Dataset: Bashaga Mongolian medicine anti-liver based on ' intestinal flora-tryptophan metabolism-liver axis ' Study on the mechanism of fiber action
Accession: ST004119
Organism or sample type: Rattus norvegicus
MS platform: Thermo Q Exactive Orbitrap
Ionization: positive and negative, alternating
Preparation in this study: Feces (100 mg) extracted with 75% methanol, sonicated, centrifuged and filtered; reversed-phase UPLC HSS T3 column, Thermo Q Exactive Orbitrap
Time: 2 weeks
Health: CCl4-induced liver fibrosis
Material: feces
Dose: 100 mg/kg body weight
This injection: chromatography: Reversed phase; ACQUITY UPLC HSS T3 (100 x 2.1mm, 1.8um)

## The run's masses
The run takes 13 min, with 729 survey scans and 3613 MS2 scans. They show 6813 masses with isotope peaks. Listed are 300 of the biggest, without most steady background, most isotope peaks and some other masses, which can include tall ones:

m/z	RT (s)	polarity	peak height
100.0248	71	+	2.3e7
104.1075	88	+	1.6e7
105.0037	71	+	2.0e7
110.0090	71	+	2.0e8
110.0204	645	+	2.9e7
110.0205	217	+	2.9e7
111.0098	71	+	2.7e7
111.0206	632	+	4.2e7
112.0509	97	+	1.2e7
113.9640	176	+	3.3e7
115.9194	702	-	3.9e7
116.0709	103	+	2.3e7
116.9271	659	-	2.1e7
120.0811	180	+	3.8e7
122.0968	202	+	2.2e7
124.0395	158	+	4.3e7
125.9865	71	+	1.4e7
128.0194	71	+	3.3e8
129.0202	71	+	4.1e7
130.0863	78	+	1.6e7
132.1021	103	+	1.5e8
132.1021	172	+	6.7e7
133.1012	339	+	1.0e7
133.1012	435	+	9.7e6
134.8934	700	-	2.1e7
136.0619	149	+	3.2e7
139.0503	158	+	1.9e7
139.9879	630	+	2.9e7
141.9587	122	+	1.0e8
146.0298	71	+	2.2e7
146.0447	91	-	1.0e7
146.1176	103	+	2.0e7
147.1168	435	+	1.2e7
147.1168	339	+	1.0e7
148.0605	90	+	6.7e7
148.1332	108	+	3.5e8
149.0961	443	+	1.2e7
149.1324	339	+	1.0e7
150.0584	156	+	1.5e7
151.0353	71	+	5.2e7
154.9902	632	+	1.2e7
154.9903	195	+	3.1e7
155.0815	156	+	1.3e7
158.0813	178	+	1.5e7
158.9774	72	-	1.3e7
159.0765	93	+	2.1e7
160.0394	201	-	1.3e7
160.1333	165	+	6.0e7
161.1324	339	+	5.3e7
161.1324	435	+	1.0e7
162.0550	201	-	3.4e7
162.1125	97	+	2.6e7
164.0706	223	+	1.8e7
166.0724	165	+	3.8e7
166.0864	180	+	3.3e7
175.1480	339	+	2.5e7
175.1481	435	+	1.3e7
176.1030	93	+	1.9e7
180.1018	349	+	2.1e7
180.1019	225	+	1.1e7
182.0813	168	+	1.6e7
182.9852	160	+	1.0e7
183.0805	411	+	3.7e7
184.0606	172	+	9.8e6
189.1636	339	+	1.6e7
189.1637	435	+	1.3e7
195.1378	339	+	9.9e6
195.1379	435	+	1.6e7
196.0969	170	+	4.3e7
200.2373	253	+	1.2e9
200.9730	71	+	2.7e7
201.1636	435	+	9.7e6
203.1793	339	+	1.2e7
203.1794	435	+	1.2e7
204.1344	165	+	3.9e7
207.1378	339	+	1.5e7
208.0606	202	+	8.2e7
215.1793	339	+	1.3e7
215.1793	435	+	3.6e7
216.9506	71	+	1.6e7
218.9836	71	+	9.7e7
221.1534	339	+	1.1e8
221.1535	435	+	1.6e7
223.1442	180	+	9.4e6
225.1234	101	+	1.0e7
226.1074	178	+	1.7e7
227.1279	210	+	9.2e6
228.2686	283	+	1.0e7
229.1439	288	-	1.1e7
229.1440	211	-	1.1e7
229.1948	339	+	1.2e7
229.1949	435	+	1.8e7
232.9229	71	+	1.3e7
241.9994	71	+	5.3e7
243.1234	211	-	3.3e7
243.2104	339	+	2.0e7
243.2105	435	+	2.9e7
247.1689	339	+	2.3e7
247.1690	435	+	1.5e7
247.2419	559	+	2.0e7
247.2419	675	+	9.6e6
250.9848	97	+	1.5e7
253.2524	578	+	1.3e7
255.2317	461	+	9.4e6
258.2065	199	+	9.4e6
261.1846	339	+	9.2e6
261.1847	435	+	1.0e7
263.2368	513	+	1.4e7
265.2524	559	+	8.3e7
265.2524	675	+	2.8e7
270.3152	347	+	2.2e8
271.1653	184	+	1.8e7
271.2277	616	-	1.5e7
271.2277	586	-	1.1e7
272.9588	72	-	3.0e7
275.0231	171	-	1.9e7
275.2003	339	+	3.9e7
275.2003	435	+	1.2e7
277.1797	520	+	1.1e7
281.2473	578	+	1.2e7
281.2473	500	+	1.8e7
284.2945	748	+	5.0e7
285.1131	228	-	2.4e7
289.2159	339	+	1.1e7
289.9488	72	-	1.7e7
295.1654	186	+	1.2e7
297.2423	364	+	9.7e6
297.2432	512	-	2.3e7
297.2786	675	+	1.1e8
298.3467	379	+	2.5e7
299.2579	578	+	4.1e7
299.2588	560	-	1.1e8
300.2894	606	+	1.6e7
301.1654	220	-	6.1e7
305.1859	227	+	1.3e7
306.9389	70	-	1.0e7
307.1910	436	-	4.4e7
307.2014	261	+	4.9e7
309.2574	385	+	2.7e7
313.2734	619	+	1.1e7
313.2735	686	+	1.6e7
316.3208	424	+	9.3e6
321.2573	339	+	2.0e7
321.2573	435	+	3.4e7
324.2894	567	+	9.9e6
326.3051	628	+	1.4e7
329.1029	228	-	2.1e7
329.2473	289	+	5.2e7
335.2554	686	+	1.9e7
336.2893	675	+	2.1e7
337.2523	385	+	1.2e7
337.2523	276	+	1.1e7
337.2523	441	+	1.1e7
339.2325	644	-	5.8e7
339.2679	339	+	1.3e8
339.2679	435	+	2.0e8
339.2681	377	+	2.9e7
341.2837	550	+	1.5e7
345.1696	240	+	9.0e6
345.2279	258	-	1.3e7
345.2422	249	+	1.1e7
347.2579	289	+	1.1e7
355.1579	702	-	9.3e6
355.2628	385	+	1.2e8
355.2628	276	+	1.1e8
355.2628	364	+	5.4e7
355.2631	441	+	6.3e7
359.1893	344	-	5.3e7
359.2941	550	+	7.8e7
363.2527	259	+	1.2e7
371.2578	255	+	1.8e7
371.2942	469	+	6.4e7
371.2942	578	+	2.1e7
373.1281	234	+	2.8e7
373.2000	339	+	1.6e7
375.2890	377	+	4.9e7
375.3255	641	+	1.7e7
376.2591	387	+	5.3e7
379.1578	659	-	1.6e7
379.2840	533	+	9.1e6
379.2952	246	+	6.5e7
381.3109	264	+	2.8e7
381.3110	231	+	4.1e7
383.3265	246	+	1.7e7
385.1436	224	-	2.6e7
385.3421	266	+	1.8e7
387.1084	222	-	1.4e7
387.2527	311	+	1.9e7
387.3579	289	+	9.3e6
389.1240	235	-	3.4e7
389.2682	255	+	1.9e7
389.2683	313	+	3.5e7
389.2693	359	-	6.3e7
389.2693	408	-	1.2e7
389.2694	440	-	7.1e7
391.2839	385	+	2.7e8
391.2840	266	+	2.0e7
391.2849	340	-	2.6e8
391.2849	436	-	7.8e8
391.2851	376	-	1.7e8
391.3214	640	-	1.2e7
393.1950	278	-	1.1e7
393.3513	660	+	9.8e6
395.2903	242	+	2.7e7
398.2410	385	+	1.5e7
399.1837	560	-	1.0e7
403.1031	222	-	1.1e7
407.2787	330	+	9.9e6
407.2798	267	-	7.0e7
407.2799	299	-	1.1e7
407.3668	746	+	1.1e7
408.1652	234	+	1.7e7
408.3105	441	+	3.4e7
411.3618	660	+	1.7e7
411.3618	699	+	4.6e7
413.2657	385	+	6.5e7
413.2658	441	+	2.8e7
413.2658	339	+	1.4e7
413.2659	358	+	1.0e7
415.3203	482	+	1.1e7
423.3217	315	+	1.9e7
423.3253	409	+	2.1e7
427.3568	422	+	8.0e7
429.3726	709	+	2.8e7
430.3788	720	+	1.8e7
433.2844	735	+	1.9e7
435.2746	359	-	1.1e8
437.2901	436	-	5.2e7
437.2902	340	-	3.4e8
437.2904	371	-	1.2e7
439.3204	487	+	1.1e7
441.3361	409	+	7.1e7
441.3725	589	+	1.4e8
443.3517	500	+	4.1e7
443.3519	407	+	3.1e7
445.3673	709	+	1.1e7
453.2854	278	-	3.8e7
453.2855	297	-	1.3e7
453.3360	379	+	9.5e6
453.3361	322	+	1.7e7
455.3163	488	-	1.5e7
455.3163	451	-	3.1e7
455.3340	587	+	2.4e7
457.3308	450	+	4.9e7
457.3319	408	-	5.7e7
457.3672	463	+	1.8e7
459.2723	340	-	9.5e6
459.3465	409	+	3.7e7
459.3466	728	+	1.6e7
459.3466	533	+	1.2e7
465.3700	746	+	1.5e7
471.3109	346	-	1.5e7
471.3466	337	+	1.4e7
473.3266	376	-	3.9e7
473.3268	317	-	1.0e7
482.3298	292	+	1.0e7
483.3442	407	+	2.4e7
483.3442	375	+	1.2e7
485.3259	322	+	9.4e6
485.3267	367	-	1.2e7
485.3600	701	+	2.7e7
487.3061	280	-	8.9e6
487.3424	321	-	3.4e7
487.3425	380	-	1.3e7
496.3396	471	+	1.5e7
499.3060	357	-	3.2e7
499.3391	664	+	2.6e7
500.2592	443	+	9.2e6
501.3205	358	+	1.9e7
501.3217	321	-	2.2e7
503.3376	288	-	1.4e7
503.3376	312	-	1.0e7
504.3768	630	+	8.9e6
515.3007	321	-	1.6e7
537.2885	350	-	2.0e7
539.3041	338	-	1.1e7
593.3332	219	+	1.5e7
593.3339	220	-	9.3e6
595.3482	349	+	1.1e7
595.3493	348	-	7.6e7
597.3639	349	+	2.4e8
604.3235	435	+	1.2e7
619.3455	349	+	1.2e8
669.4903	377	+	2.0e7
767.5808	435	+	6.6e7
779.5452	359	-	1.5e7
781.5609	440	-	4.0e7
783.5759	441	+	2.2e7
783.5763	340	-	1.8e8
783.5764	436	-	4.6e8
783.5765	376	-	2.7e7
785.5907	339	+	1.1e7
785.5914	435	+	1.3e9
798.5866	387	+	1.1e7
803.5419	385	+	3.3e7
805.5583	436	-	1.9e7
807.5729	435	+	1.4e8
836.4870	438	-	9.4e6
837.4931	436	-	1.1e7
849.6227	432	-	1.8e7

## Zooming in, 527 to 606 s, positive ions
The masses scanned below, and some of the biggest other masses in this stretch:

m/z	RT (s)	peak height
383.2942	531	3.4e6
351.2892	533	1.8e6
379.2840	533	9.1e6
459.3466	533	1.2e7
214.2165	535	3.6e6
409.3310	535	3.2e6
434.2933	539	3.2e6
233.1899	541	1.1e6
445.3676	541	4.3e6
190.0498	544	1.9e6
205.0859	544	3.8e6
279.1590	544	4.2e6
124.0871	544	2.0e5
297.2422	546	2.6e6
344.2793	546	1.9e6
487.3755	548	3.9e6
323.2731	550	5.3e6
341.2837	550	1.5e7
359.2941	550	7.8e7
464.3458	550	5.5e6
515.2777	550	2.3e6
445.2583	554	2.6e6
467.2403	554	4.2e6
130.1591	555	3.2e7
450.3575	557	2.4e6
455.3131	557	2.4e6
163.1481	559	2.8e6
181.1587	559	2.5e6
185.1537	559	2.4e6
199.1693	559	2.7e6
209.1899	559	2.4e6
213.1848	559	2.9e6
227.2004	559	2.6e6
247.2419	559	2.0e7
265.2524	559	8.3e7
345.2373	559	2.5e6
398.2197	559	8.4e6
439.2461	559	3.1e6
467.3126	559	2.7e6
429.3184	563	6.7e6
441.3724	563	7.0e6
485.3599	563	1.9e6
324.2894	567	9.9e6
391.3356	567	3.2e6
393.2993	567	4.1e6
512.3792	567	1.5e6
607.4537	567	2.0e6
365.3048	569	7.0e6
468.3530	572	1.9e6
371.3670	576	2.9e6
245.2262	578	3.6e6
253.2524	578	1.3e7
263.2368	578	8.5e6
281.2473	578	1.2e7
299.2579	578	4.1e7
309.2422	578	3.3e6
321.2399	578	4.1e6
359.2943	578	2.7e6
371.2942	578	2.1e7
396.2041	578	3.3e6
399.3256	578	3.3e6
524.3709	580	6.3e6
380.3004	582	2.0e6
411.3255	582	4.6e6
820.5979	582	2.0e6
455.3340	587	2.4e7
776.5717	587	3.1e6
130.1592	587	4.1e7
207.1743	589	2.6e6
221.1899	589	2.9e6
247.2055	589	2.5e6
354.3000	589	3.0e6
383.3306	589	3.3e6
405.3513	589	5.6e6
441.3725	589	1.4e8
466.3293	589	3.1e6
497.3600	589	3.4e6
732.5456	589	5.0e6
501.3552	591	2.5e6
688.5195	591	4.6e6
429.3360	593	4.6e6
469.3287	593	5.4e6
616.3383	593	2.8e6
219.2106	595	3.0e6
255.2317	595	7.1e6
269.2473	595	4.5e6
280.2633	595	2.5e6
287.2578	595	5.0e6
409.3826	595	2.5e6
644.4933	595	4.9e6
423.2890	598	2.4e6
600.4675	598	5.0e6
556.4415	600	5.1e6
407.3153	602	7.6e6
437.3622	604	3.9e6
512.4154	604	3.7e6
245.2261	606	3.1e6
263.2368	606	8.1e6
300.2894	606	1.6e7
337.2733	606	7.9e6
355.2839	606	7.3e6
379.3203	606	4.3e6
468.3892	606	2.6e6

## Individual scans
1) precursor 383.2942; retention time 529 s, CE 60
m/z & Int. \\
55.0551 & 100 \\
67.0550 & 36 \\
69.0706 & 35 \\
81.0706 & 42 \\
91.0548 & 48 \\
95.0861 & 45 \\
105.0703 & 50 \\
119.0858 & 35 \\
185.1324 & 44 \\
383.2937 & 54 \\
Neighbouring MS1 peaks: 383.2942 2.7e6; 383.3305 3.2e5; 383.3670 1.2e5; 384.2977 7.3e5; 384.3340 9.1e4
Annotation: Fragments with one fitting formula: 105.0703 C8H9+, 95.0861 C7H11+, 91.0548 C7H7+, 81.0706 C6H9+, 69.0706 C5H9+. Commonly read as 91.0548 (benzyl or tropylium), though other structures fit.

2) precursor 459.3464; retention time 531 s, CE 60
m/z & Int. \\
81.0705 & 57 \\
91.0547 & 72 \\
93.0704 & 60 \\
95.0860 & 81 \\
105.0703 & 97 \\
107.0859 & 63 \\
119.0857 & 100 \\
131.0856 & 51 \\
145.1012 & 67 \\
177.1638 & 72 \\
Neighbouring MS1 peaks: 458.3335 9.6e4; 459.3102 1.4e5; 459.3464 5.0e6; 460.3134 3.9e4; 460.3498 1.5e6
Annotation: Likely formula C29H46O4 ([M+H]+, ion C29H47O4+). (p = 0.89) Likely class: Prenol lipids.

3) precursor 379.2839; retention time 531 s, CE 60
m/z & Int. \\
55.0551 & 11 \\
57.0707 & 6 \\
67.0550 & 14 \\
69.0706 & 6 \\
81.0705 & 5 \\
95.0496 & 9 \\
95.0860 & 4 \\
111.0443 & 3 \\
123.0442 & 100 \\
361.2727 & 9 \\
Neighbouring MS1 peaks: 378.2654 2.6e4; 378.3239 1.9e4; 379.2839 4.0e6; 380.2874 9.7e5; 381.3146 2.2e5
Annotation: Composition C23H39O4+; not identified further. (p = 1.00)

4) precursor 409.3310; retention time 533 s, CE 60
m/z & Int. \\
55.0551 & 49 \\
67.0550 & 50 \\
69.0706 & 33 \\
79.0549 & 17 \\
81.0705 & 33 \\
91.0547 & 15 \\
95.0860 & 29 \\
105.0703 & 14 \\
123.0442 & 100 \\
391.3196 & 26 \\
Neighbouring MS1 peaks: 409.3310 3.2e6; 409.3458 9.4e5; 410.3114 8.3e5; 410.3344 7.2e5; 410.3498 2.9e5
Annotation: Likely formula C25H44O4 ([M+H]+, ion C25H45O4+). (p = 0.99)

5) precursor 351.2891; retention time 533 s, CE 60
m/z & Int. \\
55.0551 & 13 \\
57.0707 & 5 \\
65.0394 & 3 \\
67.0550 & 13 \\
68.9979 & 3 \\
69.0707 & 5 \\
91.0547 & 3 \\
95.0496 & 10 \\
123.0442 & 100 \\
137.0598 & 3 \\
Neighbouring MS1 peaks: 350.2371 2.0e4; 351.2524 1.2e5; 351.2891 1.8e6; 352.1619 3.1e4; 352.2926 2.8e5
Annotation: Likely formula C22H38O3 ([M+H]+, ion C22H39O3+). (p = 0.97). Likely class: Fatty Acyls.
Chance of each structure for C22H38O3 [M+H]+: 0.19 5-(15-hydroxyhexadecyl)benzene-1,3-diol, CC(O)CCCCCCCCCCCCCCc1cc(O)cc(O)c1 | 0.10 CCCCCCCCCCCCCCC(O)Cc1cc(O)cc(O)c1 (in silico) | 0.71 not listed

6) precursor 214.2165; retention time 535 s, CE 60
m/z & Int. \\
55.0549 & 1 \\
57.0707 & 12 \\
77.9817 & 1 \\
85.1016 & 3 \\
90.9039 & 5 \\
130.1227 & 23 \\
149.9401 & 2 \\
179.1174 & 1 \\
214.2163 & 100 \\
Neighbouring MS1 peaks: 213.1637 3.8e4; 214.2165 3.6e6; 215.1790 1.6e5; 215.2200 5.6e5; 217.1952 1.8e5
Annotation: Likely formula C13H27NO ([M+H]+, ion C13H28NO+). (p = 1.00).
Chance of each structure for C13H27NO [M+H]+: 0.14 N-hexylheptanamide, CCCCCCNC(=O)CCCCCC | 0.86 not listed

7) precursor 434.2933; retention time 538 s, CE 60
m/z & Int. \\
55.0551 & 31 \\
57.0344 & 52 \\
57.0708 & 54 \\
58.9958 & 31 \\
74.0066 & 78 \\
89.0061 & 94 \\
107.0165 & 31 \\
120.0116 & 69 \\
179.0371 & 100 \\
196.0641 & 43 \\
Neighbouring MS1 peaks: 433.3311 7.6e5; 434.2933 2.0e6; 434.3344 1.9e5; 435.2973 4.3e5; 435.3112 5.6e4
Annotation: Likely formula C22H43NO5S ([M+H]+, ion C22H44NO5S+). (p = 0.95). Likely class: Carboxylic acids and derivatives.
Chance of each structure for C22H43NO5S [M+H]+: 0.50 CCCCCCCCCCCCCCCC(=O)NC(CSCC(O)CO)C(=O)O | 0.09 CCCCCCCCCCCCCCCC(=O)NC(CSC(CO)CO)C(=O)O | 0.41 not listed

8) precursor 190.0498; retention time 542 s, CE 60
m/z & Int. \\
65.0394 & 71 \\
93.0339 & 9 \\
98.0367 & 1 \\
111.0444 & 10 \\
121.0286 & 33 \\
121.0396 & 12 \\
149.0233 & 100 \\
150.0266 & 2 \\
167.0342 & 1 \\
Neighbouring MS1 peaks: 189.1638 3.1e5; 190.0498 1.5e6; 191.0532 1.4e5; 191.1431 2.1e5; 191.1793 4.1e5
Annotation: Composition C10H8NO3+; not identified further. (p = 0.99)

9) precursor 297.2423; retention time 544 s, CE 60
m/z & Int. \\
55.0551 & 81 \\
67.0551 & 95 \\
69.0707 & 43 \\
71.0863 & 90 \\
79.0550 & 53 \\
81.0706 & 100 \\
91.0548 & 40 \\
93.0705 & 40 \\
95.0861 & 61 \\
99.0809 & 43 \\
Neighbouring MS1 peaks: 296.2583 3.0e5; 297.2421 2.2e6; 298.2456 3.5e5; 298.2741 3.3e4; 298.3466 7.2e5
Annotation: Tentatively the lipid FA 18:2;O (C18H32O3, [M+H]+). (p = 0.60)

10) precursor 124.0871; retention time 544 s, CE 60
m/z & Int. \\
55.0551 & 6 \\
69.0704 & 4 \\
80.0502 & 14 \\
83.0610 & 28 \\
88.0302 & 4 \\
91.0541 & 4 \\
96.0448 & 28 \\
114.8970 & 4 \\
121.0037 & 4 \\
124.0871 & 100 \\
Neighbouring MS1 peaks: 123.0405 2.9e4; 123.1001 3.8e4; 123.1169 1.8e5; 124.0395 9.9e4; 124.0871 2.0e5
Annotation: Composition C6H10N3+; not identified further. This scan alone may not settle the call. (p = 0.92)

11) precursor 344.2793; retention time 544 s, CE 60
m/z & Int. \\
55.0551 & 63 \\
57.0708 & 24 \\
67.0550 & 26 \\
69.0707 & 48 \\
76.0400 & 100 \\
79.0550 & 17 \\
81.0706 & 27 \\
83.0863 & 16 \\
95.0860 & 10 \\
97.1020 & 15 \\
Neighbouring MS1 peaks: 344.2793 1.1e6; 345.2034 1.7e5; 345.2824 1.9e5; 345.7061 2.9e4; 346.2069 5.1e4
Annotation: Composition C19H38NO4+; not identified further. (p = 1.00) Likely class: Carboxylic acids and derivatives.

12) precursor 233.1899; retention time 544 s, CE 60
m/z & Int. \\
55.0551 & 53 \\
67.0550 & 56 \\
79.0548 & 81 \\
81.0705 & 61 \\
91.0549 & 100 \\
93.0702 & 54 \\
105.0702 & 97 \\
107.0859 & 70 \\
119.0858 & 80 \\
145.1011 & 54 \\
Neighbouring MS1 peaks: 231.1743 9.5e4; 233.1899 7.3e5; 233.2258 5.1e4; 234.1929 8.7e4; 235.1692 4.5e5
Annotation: Composition C16H25O+; not identified further. (p = 1.00)

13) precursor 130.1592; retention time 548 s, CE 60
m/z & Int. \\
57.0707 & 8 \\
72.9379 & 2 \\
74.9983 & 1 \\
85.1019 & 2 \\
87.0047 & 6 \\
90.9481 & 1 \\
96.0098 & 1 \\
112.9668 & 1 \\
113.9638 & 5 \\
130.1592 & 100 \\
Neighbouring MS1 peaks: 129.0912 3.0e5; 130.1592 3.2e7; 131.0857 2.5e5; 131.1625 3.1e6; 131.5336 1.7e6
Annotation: Precursor loses C2H7N to 85.1019. Best ion formula, uncertain: C8H20N+.

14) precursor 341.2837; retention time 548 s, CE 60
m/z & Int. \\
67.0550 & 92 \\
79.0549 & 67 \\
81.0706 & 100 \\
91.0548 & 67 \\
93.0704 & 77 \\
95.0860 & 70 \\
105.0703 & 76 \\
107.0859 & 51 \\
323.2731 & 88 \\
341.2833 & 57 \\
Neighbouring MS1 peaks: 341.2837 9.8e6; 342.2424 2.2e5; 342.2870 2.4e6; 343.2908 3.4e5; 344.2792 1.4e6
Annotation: Fragments with one fitting formula: 105.0703 C8H9+, 95.0860 C7H11+, 93.0704 C7H9+, 91.0548 C7H7+, 81.0706 C6H9+. Commonly read as 91.0548 (benzyl or tropylium), though other structures fit.

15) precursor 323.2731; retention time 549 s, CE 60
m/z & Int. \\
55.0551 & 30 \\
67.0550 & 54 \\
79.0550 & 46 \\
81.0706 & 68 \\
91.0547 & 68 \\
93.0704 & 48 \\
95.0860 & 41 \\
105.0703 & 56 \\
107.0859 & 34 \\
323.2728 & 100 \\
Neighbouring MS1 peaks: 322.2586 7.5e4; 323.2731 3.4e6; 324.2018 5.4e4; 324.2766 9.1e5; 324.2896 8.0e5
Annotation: Composition C24H35+; not identified further. Another ion of the same compound would help confirm this. (p = 0.98)

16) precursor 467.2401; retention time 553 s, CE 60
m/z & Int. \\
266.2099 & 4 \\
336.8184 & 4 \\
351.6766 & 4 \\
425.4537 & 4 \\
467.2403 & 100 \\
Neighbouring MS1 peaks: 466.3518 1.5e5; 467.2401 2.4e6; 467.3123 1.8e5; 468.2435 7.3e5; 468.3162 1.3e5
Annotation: Composition C26H36NaO6+; not identified further. Another ion of the same compound would help confirm this.

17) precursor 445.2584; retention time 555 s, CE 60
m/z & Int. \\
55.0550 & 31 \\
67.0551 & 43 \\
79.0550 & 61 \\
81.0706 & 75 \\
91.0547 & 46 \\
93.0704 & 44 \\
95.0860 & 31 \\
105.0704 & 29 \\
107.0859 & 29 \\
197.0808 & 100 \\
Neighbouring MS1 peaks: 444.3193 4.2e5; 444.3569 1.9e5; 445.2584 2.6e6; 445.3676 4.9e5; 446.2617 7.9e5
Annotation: Composition C26H37O6+; not identified further. (p = 0.98)

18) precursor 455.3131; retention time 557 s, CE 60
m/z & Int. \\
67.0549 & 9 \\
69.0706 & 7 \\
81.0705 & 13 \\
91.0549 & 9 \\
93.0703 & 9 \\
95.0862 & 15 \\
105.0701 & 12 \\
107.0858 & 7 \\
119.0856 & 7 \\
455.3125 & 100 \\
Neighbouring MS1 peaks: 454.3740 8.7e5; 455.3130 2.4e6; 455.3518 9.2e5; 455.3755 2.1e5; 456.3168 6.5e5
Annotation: Fragments with one fitting formula: 105.0701 C8H9+, 95.0862 C7H11+, 93.0703 C7H9+, 91.0549 C7H7+, 81.0705 C6H9+. Commonly read as 91.0549 (benzyl or tropylium), though other structures fit. Tentative formulas, best first: C22H48O7P+, score 0.56; C27H44NaO4+, score 0.20. Top candidate: [M+H]+ of C22H47O7P.

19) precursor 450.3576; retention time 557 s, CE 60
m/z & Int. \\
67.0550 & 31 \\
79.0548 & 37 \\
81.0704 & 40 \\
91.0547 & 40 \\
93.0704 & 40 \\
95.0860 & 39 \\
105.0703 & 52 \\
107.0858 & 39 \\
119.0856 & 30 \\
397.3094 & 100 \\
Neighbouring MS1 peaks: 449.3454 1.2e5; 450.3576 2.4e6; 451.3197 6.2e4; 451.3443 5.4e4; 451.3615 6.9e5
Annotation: Composition C27H48NO4+; not identified further. (p = 0.99) Likely class: Steroids and steroid derivatives.

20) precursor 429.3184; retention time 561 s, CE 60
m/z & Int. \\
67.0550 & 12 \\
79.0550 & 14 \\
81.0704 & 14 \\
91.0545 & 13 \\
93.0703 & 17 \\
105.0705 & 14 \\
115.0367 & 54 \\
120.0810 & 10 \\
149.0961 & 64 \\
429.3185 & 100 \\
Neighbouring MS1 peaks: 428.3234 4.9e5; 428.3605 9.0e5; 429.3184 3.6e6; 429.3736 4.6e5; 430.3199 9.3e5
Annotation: Fragments with one fitting formula: 105.0705 C8H9+, 93.0703 C7H9+, 91.0545 C7H7+, 81.0704 C6H9+, 79.0550 C6H7+. Commonly read as 91.0545 (benzyl or tropylium), though other structures fit.

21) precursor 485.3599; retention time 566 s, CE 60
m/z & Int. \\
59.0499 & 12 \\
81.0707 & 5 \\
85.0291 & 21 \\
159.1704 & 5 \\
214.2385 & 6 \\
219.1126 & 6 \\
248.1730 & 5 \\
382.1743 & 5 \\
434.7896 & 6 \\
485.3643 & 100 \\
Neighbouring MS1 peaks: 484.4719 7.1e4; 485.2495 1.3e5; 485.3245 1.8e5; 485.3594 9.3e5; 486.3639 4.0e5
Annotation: Fragments with one fitting formula: 85.0291 C4H5O2+, 81.0707 C6H9+, 59.0499 C3H7O+.

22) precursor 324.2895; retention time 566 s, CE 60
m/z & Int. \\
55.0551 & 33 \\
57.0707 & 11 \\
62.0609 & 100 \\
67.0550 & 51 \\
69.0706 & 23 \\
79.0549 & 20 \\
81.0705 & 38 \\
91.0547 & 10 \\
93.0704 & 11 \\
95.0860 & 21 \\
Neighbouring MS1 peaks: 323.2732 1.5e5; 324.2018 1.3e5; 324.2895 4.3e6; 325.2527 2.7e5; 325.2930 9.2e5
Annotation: Tentatively the lipid NAE 18:2 (C20H37NO2, [M+H]+). (p = 0.90)

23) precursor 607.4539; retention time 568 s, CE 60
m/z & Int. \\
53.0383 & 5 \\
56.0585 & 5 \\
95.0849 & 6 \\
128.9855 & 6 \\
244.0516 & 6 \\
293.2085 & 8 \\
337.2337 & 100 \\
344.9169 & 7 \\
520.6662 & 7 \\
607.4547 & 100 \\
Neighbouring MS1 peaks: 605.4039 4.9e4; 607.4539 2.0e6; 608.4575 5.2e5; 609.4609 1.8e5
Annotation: Best ion formula, uncertain: C34H64NaO7+. This scan alone may not settle the call.

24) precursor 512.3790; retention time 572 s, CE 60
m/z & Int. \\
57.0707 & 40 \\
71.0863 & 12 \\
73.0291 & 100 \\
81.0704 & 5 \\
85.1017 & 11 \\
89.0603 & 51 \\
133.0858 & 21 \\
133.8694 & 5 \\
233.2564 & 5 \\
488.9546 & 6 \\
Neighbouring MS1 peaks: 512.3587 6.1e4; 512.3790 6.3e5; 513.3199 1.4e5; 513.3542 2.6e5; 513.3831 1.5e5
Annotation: Likely formula C25H50O9 ([M+NH4]+, ion C25H54NO9+). (p = 0.89). Likely class: Carboxylic acids and derivatives.
Chance of each structure for C25H50O9 [M+NH4]+: 0.16 CCCCCCCCCCOCCOCCOCCOCCOCCOCCOCCOC=O (in silico) | 0.84 not listed

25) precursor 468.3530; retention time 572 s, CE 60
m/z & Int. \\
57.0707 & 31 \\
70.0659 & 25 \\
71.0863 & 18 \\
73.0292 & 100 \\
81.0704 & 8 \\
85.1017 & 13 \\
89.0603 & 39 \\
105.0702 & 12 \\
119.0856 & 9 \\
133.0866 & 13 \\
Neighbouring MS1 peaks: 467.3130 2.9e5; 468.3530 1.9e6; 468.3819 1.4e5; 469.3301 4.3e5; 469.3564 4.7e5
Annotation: Best ion formula, uncertain: C23H50NO8+. This spectrum alone may not be enough to confirm it. (p = 0.76)

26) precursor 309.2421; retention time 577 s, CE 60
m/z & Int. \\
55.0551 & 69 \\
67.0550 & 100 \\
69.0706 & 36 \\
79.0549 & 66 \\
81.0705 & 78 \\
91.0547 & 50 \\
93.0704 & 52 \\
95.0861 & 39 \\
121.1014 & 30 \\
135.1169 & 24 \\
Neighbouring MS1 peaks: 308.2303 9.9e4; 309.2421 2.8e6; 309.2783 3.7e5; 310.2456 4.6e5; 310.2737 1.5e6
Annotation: Tentatively the lipid MG 16:2 (C19H34O4, [M+H-H2O]+). (p = 0.57)

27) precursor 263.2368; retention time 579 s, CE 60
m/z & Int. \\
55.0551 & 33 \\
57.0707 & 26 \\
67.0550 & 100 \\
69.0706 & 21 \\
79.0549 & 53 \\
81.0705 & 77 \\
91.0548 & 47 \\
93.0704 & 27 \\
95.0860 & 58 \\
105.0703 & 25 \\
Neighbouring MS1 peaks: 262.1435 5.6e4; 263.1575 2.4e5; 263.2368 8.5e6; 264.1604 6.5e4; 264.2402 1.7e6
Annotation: Composition C18H31O+; not identified further. (p = 1.00) Likely class: Fatty Acyls.

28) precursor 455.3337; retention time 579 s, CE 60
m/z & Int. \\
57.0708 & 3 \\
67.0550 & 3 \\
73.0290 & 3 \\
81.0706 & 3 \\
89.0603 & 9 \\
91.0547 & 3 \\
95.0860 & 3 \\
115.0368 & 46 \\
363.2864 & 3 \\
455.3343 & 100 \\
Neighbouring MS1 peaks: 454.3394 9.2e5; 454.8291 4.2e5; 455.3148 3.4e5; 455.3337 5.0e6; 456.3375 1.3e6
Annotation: Likely formula C24H48O6 ([M+Na]+, ion C24H48NaO6+). This scan alone may not settle the call. (p = 0.93)

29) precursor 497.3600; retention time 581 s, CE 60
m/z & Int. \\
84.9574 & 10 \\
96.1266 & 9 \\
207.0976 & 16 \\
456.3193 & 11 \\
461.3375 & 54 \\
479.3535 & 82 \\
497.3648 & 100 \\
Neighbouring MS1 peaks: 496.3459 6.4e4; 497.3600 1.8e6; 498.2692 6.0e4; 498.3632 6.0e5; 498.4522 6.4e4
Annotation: Best ion formula, uncertain: C30H50NaO4+. This scan alone may not settle the call.

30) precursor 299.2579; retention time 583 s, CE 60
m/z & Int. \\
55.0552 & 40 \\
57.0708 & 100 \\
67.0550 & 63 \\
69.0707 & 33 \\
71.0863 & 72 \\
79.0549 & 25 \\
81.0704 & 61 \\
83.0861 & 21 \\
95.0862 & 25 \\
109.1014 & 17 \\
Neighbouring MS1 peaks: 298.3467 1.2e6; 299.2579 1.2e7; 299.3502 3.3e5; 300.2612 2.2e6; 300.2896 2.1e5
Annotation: Likely formula C18H34O3 ([M+H]+, ion C18H35O3+). (p = 0.79) Likely class: Fatty Acyls.

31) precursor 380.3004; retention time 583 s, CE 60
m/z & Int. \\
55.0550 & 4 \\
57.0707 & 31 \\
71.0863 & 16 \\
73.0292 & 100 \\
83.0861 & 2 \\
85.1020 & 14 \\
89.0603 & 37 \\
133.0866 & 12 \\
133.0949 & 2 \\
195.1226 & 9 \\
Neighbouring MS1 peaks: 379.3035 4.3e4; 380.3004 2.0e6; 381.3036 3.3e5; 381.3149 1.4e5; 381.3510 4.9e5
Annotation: Likely formula C19H38O6 ([M+NH4]+, ion C19H42NO6+). (p = 0.89)

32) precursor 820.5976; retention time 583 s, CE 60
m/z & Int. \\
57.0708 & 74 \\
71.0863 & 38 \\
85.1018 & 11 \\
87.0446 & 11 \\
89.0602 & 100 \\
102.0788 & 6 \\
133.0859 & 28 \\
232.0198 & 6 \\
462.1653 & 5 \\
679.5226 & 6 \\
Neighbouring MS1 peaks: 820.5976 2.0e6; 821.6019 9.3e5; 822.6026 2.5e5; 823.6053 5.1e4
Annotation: Likely formula C40H82O15 ([M+NH4]+, ion C40H86NO15+). (p = 0.84)

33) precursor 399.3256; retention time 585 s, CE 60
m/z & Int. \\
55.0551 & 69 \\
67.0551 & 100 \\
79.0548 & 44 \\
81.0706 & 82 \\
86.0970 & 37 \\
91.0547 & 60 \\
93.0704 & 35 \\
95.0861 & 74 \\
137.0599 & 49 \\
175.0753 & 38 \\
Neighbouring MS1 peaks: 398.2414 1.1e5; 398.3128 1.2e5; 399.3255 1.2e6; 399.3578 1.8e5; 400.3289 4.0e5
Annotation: Fragments with one fitting formula: 95.0861 C7H11+, 91.0547 C7H7+, 86.0970 C5H12N+, 81.0706 C6H9+, 79.0548 C6H7+. Commonly read as 91.0547 (benzyl or tropylium), 86.0970 (leucine or isoleucine immonium), though other structures fit.

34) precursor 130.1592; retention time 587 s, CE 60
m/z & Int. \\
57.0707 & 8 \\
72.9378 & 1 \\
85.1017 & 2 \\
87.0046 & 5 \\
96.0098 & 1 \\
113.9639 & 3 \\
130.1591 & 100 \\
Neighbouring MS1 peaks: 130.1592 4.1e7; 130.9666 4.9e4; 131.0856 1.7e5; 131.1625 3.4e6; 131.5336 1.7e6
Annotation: Precursor loses C2H7N to 85.1017. Best ion formula, uncertain: C8H20N+. (p = 0.57)

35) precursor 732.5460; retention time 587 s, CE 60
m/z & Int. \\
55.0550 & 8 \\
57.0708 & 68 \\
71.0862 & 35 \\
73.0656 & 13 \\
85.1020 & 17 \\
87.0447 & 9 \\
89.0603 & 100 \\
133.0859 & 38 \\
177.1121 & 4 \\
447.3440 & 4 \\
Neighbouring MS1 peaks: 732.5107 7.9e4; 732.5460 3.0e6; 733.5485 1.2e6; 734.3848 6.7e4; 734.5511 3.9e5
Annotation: Tentatively CCCCCCCCCCCCOCCOCCOCCOCCOCCOCCOCCOCCOCCOCCOCCOCCO or a related isomer (C36H74O13, [M+NH4]+). (p = 0.55)

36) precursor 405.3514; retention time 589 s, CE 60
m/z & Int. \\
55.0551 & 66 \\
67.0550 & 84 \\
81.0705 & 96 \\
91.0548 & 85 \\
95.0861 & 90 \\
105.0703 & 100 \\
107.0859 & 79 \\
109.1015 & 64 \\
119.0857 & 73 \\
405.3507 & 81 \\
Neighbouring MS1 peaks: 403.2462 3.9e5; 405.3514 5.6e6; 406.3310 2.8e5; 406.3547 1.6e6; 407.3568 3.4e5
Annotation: Fragments with one fitting formula: 105.0703 C8H9+, 95.0861 C7H11+, 91.0548 C7H7+, 81.0705 C6H9+, 67.0550 C5H7+. Commonly read as 91.0548 (benzyl or tropylium), though other structures fit. Tentative formulas, best first: C30H45+, score 0.84.

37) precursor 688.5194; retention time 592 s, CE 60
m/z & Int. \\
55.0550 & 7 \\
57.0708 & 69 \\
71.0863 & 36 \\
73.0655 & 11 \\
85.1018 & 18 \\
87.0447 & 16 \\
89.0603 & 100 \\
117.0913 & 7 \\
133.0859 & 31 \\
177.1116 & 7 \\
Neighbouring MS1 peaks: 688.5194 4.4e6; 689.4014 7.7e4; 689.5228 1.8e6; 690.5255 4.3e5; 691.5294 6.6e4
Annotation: Tentatively CCCCCCCCCCCCOCCOCCOCCOCCOCCOCCOCCOCCOCCOCCOCCO or a related isomer (C34H70O12, [M+NH4]+). (p = 0.57) Likely class: Organooxygen compounds.

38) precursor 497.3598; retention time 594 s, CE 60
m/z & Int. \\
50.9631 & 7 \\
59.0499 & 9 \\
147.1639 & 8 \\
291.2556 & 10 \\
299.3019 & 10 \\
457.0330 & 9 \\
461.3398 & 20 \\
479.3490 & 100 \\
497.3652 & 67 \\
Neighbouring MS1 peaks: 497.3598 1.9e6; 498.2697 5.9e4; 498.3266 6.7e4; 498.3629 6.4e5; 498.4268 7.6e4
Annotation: Precursor loses 2 H2O to 461.3398. Best ion formula, uncertain: C30H50NaO4+. This scan alone may not settle the call.

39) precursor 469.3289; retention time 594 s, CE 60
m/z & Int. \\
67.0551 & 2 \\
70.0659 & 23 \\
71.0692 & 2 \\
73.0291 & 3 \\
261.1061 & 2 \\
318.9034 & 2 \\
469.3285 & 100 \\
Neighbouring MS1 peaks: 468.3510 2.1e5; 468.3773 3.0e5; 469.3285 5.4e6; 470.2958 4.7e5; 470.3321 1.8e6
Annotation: Fragments with one fitting formula: 73.0291 C3H5O2+, 70.0659 C4H8N+. Commonly read as 70.0659 (proline immonium), though other structures fit.

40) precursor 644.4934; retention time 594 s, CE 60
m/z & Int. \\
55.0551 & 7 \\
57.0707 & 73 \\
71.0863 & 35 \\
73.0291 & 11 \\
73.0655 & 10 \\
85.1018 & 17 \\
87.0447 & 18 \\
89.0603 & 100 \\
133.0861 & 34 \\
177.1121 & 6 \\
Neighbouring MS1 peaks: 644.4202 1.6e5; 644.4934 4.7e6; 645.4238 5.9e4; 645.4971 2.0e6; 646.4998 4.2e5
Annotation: Tentatively CCCCCCCCCCCCOCCOCCOCCOCCOCCOCCOCCOCCOCCOCCO or a related isomer (C32H66O11, [M+NH4]+). (p = 0.53) Likely class: Organooxygen compounds.

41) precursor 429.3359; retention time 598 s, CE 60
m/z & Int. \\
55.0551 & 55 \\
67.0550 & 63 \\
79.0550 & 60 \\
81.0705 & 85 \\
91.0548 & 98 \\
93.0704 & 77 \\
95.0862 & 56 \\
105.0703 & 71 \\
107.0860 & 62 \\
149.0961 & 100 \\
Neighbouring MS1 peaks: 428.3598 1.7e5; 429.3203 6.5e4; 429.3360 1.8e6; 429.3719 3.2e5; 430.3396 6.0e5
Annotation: Fragments with one fitting formula: 105.0703 C8H9+, 93.0704 C7H9+, 91.0548 C7H7+, 81.0705 C6H9+, 67.0550 C5H7+. Commonly read as 91.0548 (benzyl or tropylium), though other structures fit.

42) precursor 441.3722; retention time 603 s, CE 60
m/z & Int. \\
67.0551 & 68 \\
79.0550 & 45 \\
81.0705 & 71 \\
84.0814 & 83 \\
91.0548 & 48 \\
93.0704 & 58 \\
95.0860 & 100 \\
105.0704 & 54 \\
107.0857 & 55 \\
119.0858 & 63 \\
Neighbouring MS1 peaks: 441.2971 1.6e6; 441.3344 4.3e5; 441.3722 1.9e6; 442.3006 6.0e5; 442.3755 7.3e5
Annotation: Fragments with one fitting formula: 119.0858 C9H11+, 95.0860 C7H11+, 93.0704 C7H9+, 84.0814 C5H10N+, 81.0705 C6H9+. Commonly read as 84.0814 (lysine or pipecolate immonium), though other structures fit. The spectrum may be mixed.

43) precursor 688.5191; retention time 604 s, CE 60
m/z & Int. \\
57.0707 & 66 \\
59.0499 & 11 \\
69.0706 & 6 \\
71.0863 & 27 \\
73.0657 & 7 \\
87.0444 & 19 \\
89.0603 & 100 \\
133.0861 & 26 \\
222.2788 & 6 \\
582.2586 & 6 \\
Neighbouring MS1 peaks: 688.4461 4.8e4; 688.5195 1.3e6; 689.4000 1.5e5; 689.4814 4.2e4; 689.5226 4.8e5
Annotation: Tentatively CCCCCCCCCCCCOCCOCCOCCOCCOCCOCCOCCOCCOCCOCCOCCO or a related isomer (C34H70O12, [M+NH4]+). (p = 0.55)

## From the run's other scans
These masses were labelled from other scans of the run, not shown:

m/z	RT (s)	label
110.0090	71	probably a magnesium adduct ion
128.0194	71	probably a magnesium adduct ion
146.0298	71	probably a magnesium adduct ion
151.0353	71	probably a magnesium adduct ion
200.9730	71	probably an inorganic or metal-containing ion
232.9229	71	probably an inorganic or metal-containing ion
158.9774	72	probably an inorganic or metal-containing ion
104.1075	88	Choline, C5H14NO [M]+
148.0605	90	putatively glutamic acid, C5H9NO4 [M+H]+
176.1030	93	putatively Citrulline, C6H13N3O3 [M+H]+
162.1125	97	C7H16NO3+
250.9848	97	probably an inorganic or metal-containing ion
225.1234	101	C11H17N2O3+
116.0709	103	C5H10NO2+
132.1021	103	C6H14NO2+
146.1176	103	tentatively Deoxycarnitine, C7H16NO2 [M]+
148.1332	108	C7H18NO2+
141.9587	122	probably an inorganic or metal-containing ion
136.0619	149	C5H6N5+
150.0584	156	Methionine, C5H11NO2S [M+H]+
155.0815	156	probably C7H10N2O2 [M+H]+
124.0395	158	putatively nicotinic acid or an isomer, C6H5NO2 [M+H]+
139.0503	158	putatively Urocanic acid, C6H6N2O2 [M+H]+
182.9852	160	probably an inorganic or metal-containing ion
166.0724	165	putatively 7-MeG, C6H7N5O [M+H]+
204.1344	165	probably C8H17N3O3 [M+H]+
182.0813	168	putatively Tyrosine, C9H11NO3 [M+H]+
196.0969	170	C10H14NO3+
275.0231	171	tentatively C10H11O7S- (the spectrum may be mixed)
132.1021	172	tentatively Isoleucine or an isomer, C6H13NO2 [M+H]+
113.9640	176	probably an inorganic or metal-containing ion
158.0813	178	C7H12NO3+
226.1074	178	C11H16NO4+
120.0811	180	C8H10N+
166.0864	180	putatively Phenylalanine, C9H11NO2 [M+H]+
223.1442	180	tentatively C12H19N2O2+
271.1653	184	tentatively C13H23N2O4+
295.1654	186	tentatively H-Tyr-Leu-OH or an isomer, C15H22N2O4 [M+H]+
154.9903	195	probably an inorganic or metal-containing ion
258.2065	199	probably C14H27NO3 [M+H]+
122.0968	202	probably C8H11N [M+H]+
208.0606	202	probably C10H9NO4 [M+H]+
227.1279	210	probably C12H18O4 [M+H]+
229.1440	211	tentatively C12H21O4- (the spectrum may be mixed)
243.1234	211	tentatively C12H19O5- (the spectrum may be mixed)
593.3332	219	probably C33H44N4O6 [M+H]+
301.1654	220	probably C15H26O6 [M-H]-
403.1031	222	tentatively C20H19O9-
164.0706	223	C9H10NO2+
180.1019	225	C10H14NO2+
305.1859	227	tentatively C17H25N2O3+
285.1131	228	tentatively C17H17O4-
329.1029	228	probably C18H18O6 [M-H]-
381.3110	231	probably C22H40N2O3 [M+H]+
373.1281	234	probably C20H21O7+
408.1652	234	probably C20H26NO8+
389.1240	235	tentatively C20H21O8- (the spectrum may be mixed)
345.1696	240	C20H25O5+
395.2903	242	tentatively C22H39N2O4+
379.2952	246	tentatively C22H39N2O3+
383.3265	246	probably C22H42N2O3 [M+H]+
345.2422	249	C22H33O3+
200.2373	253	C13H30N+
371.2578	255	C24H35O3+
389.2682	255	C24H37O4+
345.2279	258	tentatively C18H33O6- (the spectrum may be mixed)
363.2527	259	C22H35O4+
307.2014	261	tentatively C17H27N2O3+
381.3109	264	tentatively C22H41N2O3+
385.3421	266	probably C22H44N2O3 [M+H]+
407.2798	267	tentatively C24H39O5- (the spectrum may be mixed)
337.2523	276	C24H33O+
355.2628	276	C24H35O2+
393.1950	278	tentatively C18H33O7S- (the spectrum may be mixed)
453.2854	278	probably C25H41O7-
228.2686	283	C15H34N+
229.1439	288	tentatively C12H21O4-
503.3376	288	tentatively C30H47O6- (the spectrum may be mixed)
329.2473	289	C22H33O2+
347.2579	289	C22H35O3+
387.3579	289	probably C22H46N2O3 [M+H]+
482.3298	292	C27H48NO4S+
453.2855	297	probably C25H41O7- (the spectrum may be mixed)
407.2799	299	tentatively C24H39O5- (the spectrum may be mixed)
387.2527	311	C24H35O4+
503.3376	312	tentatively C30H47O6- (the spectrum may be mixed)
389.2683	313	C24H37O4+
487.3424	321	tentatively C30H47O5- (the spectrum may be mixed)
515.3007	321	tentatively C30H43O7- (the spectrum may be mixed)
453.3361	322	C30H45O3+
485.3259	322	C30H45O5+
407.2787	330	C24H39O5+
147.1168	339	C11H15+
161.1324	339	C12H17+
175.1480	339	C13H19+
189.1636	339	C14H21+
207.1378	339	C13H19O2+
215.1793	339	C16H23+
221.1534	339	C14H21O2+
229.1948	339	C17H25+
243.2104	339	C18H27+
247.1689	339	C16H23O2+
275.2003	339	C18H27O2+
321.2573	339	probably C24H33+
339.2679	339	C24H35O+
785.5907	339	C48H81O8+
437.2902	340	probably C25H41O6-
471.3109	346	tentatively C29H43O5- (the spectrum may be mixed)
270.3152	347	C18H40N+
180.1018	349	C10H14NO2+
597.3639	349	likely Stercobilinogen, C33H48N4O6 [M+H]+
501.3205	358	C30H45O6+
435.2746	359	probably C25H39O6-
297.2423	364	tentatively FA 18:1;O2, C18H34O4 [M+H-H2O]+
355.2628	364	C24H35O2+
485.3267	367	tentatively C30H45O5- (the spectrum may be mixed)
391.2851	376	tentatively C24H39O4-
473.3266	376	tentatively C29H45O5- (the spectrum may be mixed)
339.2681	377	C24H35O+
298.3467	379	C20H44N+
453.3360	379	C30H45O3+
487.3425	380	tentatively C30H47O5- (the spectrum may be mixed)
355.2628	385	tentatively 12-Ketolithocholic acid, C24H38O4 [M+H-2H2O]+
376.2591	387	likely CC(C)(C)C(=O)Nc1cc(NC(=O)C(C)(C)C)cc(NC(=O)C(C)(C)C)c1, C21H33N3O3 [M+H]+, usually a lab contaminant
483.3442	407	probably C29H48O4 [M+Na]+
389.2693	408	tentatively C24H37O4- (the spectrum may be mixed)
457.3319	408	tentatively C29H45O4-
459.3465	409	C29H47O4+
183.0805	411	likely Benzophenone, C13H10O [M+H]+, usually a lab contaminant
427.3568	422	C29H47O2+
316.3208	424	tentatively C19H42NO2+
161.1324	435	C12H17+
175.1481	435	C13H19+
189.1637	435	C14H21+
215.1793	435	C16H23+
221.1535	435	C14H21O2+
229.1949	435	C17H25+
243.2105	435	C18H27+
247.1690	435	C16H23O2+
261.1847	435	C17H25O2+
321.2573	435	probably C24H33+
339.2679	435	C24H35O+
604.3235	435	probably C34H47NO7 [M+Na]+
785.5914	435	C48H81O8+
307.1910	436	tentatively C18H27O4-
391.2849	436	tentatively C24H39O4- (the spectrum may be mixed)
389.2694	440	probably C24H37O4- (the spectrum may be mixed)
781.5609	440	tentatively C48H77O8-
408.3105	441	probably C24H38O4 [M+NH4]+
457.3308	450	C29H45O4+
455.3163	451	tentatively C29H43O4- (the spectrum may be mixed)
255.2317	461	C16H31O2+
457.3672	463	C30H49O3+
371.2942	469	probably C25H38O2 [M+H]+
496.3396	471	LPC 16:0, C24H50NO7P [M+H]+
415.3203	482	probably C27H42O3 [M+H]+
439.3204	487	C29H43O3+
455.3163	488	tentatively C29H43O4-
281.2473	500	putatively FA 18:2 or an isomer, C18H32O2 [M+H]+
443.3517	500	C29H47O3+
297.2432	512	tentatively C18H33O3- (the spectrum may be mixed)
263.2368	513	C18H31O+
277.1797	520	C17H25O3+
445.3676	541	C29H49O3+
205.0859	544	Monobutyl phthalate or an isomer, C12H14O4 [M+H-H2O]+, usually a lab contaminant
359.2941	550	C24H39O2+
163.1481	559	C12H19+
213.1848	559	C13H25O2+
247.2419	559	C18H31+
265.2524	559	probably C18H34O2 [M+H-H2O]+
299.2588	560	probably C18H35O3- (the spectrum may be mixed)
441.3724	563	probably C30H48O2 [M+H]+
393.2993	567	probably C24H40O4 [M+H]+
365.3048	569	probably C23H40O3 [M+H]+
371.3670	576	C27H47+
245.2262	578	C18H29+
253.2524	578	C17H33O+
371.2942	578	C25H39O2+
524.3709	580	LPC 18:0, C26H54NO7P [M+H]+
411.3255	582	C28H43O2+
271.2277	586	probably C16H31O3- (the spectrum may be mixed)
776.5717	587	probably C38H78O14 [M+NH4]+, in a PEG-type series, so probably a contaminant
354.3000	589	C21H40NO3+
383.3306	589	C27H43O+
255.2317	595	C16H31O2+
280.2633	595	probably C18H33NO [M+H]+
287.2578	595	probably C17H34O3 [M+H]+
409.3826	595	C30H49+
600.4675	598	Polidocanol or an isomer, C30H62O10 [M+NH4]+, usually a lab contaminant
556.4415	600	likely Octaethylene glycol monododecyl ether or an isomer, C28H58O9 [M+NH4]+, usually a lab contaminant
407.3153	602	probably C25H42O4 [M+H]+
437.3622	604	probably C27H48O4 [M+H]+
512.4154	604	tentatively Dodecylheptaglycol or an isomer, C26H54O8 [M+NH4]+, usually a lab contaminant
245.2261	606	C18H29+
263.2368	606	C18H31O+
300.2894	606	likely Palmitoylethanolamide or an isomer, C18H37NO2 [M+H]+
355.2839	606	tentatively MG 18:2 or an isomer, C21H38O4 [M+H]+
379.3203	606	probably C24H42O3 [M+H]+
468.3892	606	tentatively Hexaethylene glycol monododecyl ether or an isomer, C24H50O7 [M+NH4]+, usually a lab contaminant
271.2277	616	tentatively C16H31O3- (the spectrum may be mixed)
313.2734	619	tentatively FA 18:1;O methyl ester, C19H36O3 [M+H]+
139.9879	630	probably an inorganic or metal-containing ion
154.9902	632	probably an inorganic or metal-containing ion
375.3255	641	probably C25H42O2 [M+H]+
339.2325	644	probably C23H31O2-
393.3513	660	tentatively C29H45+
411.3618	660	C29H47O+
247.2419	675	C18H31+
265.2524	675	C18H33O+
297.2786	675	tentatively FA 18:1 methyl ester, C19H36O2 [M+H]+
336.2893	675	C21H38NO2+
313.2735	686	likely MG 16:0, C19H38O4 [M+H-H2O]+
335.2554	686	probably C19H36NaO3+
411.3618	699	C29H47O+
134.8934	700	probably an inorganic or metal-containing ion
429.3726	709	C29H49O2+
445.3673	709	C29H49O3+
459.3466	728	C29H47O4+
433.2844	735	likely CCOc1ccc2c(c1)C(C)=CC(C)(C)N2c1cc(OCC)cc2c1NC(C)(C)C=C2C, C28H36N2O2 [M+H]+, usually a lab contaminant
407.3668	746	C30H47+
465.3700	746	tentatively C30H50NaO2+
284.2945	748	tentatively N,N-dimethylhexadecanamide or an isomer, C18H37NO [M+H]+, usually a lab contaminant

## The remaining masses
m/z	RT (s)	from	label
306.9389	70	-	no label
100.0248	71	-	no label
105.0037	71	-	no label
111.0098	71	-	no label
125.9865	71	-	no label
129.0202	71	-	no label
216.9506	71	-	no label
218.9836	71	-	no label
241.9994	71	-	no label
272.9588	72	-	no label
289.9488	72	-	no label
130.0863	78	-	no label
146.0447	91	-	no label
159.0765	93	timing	probably [M+H-NH3]+ of the molecule that gives 176.1030 (putatively Citrulline)
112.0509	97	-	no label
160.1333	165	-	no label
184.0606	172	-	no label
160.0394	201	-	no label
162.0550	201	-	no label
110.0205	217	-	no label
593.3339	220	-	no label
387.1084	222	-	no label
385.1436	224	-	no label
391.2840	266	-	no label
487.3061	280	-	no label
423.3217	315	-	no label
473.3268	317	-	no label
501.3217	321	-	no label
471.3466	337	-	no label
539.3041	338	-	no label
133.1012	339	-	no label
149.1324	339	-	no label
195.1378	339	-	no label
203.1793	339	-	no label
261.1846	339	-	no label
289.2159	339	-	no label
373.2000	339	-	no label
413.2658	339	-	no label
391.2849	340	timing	probably [M-H]- of the molecule that gives 437.2902 (C24H40O4)
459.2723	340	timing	probably [M-H+HCOONa]- of the molecule that gives 437.2902 (C24H40O4)
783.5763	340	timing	probably [2M-H]- of the molecule that gives 437.2902 (C24H40O4)
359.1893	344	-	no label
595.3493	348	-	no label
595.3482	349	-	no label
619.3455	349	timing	probably [M+Na]+ of the molecule that gives 597.3639 (likely Stercobilinogen)
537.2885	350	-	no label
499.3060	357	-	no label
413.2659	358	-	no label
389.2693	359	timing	probably [M-H]- of the molecule that gives 435.2746 (C24H38O4)
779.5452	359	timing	probably [2M-H]- of the molecule that gives 435.2746 (C24H38O4)
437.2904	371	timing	probably [M+HCOO]- of the molecule that gives 391.2851 (tentatively C24H40O4)
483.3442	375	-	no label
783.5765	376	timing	probably [2M-H]- of the molecule that gives 391.2851 (tentatively C24H40O4)
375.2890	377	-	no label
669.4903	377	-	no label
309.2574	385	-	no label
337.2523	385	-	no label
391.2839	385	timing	probably [M+H]+ of the molecule that gives 355.2628 (tentatively 12-Ketolithocholic acid)
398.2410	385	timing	probably [M+Na]+ of the molecule that gives 376.2591 (C21H33N3O3), usually a lab contaminant
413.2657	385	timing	probably [M+Na]+ of the molecule that gives 355.2628 (tentatively 12-Ketolithocholic acid)
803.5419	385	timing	probably [2M+Na]+ of the molecule that gives 355.2628 (tentatively 12-Ketolithocholic acid)
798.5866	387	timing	probably [2M+NH4]+ of the molecule that gives 355.2628 (tentatively 12-Ketolithocholic acid)
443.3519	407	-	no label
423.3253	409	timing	probably [M+H-2H2O]+ of the molecule that gives 459.3465 (C29H46O4)
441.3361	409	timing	probably [M+H-H2O]+ of the molecule that gives 459.3465 (C29H46O4)
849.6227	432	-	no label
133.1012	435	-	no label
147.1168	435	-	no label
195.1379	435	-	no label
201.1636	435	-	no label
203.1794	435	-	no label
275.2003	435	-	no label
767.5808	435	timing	probably [M+H-H2O]+ of the molecule that gives 785.5914 (C48H80O8)
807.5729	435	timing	probably [M+Na]+ of the molecule that gives 785.5914 (C48H80O8)
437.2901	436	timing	probably [M+HCOO]- of the molecule that gives 391.2849 (tentatively C24H40O4)
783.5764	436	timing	probably [2M-H]- of the molecule that gives 391.2849 (tentatively C24H40O4)
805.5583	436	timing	probably [2M+Na-2H]- of the molecule that gives 391.2849 (tentatively C24H40O4)
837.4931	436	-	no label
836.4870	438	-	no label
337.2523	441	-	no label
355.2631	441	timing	probably [M+H-2H2O]+ of the molecule that gives 408.3105 (C24H38O4)
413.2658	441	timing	probably [M+Na]+ of the molecule that gives 408.3105 (C24H38O4)
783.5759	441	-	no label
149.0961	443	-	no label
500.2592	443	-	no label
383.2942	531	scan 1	no label
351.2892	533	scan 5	probably C22H38O3 [M+H]+
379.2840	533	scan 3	C23H39O4+
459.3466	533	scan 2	probably C29H46O4 [M+H]+
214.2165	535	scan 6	probably C13H27NO [M+H]+
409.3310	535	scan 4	probably C25H44O4 [M+H]+
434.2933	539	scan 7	probably C22H43NO5S [M+H]+
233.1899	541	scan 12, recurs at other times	C16H25O+ (perhaps background, or a peak's tail)
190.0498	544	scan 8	C10H8NO3+
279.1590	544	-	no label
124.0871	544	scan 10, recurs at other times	probably C6H10N3+ (perhaps background, or a peak's tail)
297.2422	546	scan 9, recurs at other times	tentatively FA 18:2;O, C18H32O3 [M+H]+ (perhaps background, or a peak's tail)
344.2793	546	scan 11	C19H38NO4+
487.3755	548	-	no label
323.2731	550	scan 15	probably C24H35+
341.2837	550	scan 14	no label
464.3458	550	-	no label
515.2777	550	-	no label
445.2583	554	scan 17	C26H37O6+
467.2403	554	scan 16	probably C26H36NaO6+
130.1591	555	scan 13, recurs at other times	tentatively C8H20N+ (perhaps background, or a peak's tail)
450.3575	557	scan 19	C27H48NO4+
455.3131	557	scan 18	no label
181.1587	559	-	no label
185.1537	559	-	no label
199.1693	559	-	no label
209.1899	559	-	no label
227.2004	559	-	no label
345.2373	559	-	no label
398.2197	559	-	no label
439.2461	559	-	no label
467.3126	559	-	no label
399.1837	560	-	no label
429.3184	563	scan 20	no label
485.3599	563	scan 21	no label
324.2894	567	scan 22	tentatively NAE 18:2, C20H37NO2 [M+H]+
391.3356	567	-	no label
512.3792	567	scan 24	probably C25H50O9 [M+NH4]+
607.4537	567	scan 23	tentatively C34H64NaO7+
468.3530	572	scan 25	tentatively C23H50NO8+
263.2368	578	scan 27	C18H31O+
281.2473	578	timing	probably [M+H-H2O]+ of the molecule that gives 299.2579 (C18H34O3)
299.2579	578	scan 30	probably C18H34O3 [M+H]+
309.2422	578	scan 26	tentatively MG 16:2, C19H34O4 [M+H-H2O]+
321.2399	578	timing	probably [M+Na]+ of the molecule that gives 299.2579 (C18H34O3)
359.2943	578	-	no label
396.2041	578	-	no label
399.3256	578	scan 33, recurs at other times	no label (perhaps background, or a peak's tail)
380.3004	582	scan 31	probably C19H38O6 [M+NH4]+
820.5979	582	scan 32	probably C40H82O15 [M+NH4]+, in a PEG-type series, so probably a contaminant
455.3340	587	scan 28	probably C24H48O6 [M+Na]+
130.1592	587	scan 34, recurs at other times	tentatively C8H20N+ (perhaps background, or a peak's tail)
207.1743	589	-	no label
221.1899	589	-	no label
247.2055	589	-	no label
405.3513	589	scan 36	no label
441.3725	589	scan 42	no label
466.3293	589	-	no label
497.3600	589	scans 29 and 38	tentatively C30H50NaO4+
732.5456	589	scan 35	tentatively CCCCCCCCCCCCOCCOCCOCCOCCOCCOCCOCCOCCOCCOCCOCCOCCO or an isomer, C36H74O13 [M+NH4]+, usually a lab contaminant
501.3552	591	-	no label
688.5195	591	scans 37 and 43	tentatively CCCCCCCCCCCCOCCOCCOCCOCCOCCOCCOCCOCCOCCOCCOCCO or an isomer, C34H70O12 [M+NH4]+, usually a lab contaminant
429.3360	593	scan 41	no label
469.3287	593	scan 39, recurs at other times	no label (perhaps background, or a peak's tail)
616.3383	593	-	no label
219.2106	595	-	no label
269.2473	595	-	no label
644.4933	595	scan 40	tentatively CCCCCCCCCCCCOCCOCCOCCOCCOCCOCCOCCOCCOCCOCCO or an isomer, C32H66O11 [M+NH4]+, usually a lab contaminant
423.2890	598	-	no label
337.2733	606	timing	probably [M+H-H2O]+ of the molecule that gives 355.2839 (tentatively MG 18:2 or an isomer)
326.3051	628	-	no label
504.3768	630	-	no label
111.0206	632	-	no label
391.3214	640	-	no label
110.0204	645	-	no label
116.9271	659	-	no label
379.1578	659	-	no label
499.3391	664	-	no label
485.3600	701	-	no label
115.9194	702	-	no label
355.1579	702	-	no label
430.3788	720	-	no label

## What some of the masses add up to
- At 93 s, 2 masses probably come from one molecule, putatively Citrulline (C6H13N3O3): 176.1030 [M+H]+ and 159.0765 [M+H-NH3]+.
- At 340 s, 4 masses probably come from one molecule, C24H40O4: 437.2902 [M+HCOO]-, 391.2849 [M-H]-, 459.2723 [M-H+HCOONa]- and 783.5763 [2M-H]-.
- At 349 s, 2 masses probably come from one molecule, likely Stercobilinogen (C33H48N4O6): 597.3639 [M+H]+ and 619.3455 [M+Na]+.
- At 359 s, 3 masses probably come from one molecule, C24H38O4: 435.2746 [M+HCOO]-, 389.2693 [M-H]- and 779.5452 [2M-H]-.
- At 376 s, 3 masses probably come from one molecule, C24H40O4: 391.2851 [M-H]-, 437.2904 [M+HCOO]- and 783.5765 [2M-H]-.
- At 385 s, 5 masses probably come from one molecule, tentatively 12-Ketolithocholic acid (C24H38O4): 355.2628 [M+H-2H2O]+, 391.2839 [M+H]+, 413.2657 [M+Na]+, 803.5419 [2M+Na]+ and 798.5866 [2M+NH4]+.
- At 387 s, 2 masses probably come from one molecule, likely CC(C)(C)C(=O)Nc1cc(NC(=O)C(C)(C)C)cc(NC(=O)C(C)(C)C)c1 (C21H33N3O3), usually a lab contaminant: 376.2591 [M+H]+ and 398.2410 [M+Na]+.
- At 409 s, 3 masses probably come from one molecule, C29H46O4: 459.3465 [M+H]+, 441.3361 [M+H-H2O]+ and 423.3253 [M+H-2H2O]+.
- At 435 s, 3 masses probably come from one molecule, C48H80O8: 785.5914 [M+H]+, 807.5729 [M+Na]+ and 767.5808 [M+H-H2O]+.
- At 436 s, 4 masses probably come from one molecule, C24H40O4: 391.2849 [M-H]-, 437.2901 [M+HCOO]-, 783.5764 [2M-H]- and 805.5583 [2M+Na-2H]-.
- At 441 s, 3 masses probably come from one molecule, C24H38O4: 408.3105 [M+NH4]+, 413.2658 [M+Na]+ and 355.2631 [M+H-2H2O]+.
- At 578 s, 3 masses probably come from one molecule, C18H34O3: 299.2579 [M+H]+, 321.2399 [M+Na]+ and 281.2473 [M+H-H2O]+.
- At 606 s, 2 masses probably come from one molecule, tentatively MG 18:2 or an isomer (C21H38O4): 355.2839 [M+H]+ and 337.2733 [M+H-H2O]+.